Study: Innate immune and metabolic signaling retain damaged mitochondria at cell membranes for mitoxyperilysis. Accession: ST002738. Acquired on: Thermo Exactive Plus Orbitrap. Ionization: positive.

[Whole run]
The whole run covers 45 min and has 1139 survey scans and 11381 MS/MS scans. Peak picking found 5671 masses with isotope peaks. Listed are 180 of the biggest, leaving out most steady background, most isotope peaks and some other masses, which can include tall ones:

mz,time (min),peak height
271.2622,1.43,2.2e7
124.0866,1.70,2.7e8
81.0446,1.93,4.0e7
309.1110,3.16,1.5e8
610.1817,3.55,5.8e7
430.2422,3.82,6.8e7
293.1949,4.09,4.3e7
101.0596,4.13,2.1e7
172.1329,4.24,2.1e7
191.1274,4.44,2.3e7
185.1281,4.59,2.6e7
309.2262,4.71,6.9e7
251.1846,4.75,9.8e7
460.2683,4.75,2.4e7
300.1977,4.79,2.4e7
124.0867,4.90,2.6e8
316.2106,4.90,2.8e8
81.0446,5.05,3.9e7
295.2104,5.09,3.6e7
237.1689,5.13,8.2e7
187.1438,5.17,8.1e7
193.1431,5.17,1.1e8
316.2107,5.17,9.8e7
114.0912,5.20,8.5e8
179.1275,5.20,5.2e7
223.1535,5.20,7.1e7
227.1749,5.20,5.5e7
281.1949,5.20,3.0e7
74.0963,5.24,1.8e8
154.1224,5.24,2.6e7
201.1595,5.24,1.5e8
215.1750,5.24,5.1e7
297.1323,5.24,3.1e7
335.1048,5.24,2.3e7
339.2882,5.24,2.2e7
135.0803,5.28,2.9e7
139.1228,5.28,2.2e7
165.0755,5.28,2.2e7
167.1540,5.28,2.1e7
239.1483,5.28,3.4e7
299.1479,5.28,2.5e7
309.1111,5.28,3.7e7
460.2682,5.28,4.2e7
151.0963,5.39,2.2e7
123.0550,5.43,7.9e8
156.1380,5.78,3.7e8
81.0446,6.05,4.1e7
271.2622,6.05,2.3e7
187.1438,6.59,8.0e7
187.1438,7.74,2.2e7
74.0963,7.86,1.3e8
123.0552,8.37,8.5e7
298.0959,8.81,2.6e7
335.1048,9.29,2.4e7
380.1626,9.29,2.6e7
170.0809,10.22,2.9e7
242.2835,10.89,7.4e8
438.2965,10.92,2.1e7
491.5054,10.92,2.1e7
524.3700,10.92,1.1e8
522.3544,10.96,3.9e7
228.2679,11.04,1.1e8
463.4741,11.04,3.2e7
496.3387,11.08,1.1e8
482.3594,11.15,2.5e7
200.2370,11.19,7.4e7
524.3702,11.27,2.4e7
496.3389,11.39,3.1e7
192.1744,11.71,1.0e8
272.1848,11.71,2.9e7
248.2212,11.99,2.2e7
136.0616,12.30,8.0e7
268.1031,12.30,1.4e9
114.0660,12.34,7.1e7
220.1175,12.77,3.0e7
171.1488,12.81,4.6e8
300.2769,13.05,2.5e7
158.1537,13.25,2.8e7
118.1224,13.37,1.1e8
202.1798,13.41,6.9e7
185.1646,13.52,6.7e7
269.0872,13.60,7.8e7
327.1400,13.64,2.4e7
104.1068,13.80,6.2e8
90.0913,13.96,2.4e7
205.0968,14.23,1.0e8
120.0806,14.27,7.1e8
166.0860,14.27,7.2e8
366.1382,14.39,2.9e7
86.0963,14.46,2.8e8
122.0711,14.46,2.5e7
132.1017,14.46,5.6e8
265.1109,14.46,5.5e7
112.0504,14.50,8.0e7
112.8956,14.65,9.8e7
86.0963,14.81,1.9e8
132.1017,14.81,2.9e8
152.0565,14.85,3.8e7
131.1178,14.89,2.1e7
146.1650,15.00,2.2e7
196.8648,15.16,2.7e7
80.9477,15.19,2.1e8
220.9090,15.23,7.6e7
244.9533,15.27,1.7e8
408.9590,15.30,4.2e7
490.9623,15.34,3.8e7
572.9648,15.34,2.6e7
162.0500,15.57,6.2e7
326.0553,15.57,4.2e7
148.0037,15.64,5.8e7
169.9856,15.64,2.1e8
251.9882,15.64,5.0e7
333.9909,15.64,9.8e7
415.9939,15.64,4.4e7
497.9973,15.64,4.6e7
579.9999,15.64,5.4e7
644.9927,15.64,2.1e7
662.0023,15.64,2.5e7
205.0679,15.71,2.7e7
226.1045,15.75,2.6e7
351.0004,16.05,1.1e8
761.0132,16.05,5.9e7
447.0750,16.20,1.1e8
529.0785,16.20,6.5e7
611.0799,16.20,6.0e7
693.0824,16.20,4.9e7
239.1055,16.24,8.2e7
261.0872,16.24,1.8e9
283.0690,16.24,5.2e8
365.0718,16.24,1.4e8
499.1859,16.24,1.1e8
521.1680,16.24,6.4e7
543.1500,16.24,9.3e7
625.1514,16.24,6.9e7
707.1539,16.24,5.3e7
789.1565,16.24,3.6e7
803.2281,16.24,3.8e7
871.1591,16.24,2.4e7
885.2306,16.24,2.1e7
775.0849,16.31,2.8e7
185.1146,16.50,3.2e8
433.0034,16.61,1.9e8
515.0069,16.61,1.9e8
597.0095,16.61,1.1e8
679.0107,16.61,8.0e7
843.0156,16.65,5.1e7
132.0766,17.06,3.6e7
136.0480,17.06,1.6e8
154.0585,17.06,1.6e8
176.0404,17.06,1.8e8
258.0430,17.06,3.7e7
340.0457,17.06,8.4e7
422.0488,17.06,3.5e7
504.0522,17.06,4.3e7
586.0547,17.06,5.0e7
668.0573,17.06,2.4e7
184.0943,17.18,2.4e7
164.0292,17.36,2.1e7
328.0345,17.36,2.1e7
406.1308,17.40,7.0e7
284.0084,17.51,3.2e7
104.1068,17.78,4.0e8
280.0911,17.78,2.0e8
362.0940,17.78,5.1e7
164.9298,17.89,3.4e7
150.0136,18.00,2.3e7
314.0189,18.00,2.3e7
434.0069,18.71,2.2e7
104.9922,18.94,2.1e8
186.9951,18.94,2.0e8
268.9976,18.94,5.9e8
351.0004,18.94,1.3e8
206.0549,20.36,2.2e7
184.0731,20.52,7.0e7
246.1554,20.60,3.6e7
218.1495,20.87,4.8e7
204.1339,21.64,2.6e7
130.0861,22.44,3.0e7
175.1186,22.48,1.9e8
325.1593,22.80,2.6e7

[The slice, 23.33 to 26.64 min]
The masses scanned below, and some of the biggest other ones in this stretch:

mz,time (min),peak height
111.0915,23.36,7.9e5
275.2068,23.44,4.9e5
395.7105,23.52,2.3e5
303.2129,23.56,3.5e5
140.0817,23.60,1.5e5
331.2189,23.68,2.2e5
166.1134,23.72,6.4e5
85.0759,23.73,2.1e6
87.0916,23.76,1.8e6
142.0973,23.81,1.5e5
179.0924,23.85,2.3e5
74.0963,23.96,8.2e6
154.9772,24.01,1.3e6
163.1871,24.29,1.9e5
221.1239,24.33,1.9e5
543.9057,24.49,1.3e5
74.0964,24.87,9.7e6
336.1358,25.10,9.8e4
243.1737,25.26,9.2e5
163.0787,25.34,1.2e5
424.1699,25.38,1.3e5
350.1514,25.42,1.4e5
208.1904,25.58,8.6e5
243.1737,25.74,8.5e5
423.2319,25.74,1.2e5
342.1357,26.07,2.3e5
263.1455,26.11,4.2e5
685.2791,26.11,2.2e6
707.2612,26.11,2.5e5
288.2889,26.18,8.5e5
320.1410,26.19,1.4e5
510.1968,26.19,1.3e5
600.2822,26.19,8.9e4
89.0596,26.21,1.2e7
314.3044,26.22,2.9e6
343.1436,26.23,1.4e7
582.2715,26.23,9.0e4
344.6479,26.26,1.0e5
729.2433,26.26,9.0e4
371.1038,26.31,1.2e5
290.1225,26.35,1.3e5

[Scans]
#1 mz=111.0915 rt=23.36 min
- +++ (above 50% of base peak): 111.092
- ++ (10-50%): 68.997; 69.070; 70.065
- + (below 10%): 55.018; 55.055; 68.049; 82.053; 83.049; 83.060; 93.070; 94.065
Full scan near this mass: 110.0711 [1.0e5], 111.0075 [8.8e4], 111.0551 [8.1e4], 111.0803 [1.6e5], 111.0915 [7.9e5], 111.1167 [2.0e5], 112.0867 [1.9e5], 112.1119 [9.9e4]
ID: Ion formula C6H11N2+; adduct and structure open. (p = 0.97).
Peak assignments:
- m/z 55.055 C4H7+
- m/z 68.049 C4H6N+
- m/z 69.070 C5H9+
- m/z 70.065 C4H8N+
- m/z 83.060 C4H7N2+
- m/z 111.092 C6H11N2+ precursor

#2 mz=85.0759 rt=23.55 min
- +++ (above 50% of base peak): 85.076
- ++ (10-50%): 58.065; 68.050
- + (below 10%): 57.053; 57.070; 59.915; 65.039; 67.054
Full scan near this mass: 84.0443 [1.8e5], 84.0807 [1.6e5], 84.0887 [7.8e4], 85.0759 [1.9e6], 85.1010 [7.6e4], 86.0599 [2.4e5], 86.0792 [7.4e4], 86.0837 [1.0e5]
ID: Ion formula C4H9N2+; adduct and structure open. (p = 1.00).
Peak assignments:
- m/z 58.065 C3H8N+
- m/z 68.050 C4H6N+
- m/z 85.076 C4H9N2+ precursor
Chance of each structure for C4H8N2 [M+H]+:
- 4-aminobutanenitrile, N#CCCCN, p=6%
- 2-methylpropane-1,3-diimine, CC(C=N)C=N, p=4%
- none of these, p=90%

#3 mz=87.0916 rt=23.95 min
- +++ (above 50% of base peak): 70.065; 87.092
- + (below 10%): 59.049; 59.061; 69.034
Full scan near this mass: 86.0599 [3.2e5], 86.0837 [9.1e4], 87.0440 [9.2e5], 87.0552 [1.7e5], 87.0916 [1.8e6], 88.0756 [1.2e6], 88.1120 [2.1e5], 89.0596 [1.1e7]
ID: Ion C4H11N2+, likely [M+H]+ of C4H10N2; structure open. (p = 0.87).
Peak assignments:
- m/z 59.061 C2H7N2+
- m/z 70.065 C4H8N+
- m/z 87.092 C4H11N2+ precursor

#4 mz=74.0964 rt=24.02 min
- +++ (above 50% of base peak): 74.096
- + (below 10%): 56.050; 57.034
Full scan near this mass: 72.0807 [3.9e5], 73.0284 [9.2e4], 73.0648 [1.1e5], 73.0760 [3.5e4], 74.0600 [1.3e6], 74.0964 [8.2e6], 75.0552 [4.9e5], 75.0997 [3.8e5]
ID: Ion formula C4H12N+; adduct and structure open.

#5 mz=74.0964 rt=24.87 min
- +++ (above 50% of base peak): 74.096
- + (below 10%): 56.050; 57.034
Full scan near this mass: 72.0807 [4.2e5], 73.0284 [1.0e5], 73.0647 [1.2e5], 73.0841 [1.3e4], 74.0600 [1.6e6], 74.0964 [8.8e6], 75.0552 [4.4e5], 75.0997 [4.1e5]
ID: Ion formula probably C4H12N+.

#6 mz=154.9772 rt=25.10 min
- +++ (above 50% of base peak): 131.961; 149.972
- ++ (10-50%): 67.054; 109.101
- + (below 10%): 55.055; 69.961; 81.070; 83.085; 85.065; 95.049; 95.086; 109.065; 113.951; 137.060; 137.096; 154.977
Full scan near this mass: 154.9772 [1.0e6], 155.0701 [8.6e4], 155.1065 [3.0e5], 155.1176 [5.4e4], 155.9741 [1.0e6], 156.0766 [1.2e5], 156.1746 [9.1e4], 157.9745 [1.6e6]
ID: Formula: undetermined. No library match.

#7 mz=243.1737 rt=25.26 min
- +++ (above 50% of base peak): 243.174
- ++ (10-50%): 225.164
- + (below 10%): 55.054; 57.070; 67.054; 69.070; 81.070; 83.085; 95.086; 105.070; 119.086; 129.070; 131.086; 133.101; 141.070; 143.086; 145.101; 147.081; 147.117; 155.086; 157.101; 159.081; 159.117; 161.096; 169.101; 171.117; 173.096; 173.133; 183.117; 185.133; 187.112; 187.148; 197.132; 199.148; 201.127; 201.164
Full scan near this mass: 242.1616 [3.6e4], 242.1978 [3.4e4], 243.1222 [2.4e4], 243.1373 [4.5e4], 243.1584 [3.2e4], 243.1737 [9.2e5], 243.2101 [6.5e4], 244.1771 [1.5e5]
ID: Ion formula C17H23O+; adduct and structure open. (p = 1.00).
Peak assignments:
- m/z 55.054 C4H7+
- m/z 57.070 C4H9+
- m/z 67.054 C5H7+
- m/z 69.070 C5H9+
- m/z 81.070 C6H9+
- m/z 83.085 C6H11+
- m/z 95.086 C7H11+
- m/z 105.070 C8H9+
- m/z 119.086 C9H11+
- m/z 129.070 C10H9+
- m/z 131.086 C10H11+
- m/z 133.101 C10H13+
- m/z 141.070 C11H9+
- m/z 143.086 C11H11+
- m/z 145.101 C11H13+
- m/z 147.081 C10H11O+
- m/z 147.117 C11H15+
- m/z 155.086 C12H11+
- m/z 157.101 C12H13+
- m/z 159.081 C11H11O+
- m/z 159.117 C12H15+
- m/z 161.096 C11H13O+
- m/z 169.101 C13H13+
- m/z 171.117 C13H15+
- m/z 173.096 C12H13O+
- m/z 173.133 C13H17+
- m/z 183.117 C14H15+
- m/z 185.133 C14H17+
- m/z 187.112 C13H15O+
- m/z 187.148 C14H19+
- m/z 197.132 C15H17+
- m/z 199.148 C15H19+
- m/z 201.127 C14H17O+
- m/z 201.164 C15H21+
- m/z 225.164 C17H21+
- m/z 243.174 C17H23O+ precursor
Chance of each structure:
- falcarindiol, C=CC(O)C#CC#CC(O)C=CCCCCCCC as [M+H-H2O]+, p=6%
- 1,1,4a,6-tetramethyl-2,3,4,9a-tetrahydrofluoren-9-one, Cc1ccc2c(c1)C1(C)CCCC(C)(C)C1C2=O as [M+H]+, p=5%
- none of these, p=89%

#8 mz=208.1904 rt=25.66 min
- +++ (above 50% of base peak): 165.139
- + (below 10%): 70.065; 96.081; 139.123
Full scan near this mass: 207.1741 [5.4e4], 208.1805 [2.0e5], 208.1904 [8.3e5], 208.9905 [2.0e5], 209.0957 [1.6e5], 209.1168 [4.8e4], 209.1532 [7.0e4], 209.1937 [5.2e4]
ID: Formula: undetermined. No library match.

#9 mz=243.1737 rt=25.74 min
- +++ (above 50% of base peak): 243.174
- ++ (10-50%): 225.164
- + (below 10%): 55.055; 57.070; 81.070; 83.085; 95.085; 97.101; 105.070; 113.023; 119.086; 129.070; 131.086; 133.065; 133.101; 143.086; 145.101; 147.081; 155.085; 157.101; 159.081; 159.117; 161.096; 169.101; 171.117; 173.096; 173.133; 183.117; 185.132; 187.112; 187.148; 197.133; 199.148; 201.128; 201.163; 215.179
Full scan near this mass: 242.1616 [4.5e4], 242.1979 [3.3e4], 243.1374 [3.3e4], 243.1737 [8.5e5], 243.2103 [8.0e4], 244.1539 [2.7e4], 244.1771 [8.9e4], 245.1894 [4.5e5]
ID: Ion formula C17H23O+; adduct and structure open. (p = 1.00).
Peak assignments:
- m/z 55.055 C4H7+
- m/z 57.070 C4H9+
- m/z 81.070 C6H9+
- m/z 83.085 C6H11+
- m/z 95.085 C7H11+
- m/z 97.101 C7H13+
- m/z 105.070 C8H9+
- m/z 119.086 C9H11+
- m/z 129.070 C10H9+
- m/z 131.086 C10H11+
- m/z 133.065 C9H9O+
- m/z 133.101 C10H13+
- m/z 143.086 C11H11+
- m/z 145.101 C11H13+
- m/z 147.081 C10H11O+
- m/z 155.085 C12H11+
- m/z 157.101 C12H13+
- m/z 159.081 C11H11O+
- m/z 159.117 C12H15+
- m/z 161.096 C11H13O+
- m/z 169.101 C13H13+
- m/z 171.117 C13H15+
- m/z 173.096 C12H13O+
- m/z 173.133 C13H17+
- m/z 183.117 C14H15+
- m/z 185.132 C14H17+
- m/z 187.112 C13H15O+
- m/z 187.148 C14H19+
- m/z 197.133 C15H17+
- m/z 199.148 C15H19+
- m/z 201.128 C14H17O+
- m/z 201.163 C15H21+
- m/z 215.179 C16H23+
- m/z 225.164 C17H21+
- m/z 243.174 C17H23O+ precursor
Chance of each structure:
- falcarindiol, C=CC(O)C#CC#CC(O)C=CCCCCCCC as [M+H-H2O]+, p=6%
- 1,1,4a,6-tetramethyl-2,3,4,9a-tetrahydrofluoren-9-one, Cc1ccc2c(c1)C1(C)CCCC(C)(C)C1C2=O as [M+H]+, p=5%
- none of these, p=89%

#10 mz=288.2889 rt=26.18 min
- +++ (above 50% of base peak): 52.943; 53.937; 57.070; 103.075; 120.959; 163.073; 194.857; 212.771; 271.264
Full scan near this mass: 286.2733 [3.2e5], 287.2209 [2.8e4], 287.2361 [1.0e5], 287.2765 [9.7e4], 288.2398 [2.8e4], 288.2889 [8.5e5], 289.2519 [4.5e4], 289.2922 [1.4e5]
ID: Tentatively FA 17:0, CCCCCCCCCCCCCCCCC(=O)O or a related isomer (C17H34O2, [M+NH4]+).

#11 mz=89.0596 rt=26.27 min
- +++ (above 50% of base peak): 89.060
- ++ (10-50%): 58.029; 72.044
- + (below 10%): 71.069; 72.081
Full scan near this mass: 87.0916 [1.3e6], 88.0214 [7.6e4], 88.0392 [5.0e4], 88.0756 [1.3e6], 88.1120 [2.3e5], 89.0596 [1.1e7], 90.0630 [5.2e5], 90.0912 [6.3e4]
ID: Ion formula probably C4H9O2+. This ion alone may not settle the call.

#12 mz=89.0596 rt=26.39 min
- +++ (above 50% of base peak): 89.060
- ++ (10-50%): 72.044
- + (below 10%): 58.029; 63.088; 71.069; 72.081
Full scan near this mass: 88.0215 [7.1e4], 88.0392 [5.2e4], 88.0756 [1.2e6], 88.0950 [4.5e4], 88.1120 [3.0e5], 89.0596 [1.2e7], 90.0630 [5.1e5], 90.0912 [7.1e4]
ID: Ion formula probably C4H9O2+. This ion alone may not settle the call.

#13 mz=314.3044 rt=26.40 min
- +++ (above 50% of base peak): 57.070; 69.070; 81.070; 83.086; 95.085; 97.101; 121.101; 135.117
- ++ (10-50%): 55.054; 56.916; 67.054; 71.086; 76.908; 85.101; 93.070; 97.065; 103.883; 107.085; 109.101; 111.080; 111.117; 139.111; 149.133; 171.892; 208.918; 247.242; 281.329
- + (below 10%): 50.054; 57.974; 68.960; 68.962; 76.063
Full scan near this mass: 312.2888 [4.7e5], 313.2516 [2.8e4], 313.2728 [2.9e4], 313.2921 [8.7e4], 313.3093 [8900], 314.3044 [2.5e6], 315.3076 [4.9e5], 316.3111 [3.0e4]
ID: Ion C19H40NO2+, likely [M+NH4]+ of C19H36O2; structure open. (p = 0.71).
Peak assignments:
- m/z 55.054 C4H7+
- m/z 57.070 C4H9+
- m/z 67.054 C5H7+
- m/z 69.070 C5H9+
- m/z 71.086 C5H11+
- m/z 81.070 C6H9+
- m/z 83.086 C6H11+
- m/z 85.101 C6H13+
- m/z 93.070 C7H9+
- m/z 95.085 C7H11+
- m/z 97.065 C6H9O+
- m/z 97.101 C7H13+
- m/z 107.085 C8H11+
- m/z 109.101 C8H13+
- m/z 111.080 C7H11O+
- m/z 111.117 C8H15+
- m/z 121.101 C9H13+
- m/z 135.117 C10H15+
- m/z 139.111 C9H15O+
- m/z 149.133 C11H17+
- m/z 247.242 C18H31+

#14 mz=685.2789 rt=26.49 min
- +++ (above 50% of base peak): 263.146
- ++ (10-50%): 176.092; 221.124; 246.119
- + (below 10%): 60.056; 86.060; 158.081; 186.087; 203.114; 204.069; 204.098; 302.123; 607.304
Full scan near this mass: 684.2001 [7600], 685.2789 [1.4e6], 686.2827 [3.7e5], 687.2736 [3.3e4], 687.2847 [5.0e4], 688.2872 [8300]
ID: Formula: undetermined. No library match.

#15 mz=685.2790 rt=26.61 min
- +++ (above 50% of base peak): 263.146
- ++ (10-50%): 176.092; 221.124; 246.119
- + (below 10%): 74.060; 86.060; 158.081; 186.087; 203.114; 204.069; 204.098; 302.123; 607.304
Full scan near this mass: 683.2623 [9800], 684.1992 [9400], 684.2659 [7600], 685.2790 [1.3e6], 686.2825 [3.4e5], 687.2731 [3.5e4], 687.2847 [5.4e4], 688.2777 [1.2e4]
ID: Formula: undetermined. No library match.

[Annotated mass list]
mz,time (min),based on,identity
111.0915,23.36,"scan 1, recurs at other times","C6H11N2+ (perhaps background, or a peak's tail)"
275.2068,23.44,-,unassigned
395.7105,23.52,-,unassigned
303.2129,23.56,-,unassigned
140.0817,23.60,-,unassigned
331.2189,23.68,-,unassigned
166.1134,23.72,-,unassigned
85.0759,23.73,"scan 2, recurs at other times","C4H9N2+ (perhaps background, or a peak's tail)"
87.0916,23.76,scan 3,probably C4H10N2 [M+H]+
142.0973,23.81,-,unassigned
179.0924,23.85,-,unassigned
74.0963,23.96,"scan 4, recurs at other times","probably C4H12N+ (perhaps background, or a peak's tail)"
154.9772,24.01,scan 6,unassigned
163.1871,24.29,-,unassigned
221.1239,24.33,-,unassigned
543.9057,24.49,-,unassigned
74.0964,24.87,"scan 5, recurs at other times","tentatively C4H12N+ (perhaps background, or a peak's tail)"
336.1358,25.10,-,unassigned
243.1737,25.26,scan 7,C17H23O+
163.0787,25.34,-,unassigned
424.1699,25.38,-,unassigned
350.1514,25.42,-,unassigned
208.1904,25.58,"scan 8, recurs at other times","unassigned (perhaps background, or a peak's tail)"
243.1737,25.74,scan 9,C17H23O+
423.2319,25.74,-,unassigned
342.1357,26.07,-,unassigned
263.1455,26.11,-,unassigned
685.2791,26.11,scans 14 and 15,unassigned
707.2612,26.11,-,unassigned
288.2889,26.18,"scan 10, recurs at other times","tentatively FA 17:0 or an isomer, C17H34O2 [M+NH4]+ (perhaps background, or a peak's tail)"
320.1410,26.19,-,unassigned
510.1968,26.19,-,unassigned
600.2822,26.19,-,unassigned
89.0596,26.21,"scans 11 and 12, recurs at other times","tentatively C4H9O2+ (perhaps background, or a peak's tail)"
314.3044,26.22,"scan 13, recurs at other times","probably C19H36O2 [M+NH4]+ (perhaps background, or a peak's tail)"
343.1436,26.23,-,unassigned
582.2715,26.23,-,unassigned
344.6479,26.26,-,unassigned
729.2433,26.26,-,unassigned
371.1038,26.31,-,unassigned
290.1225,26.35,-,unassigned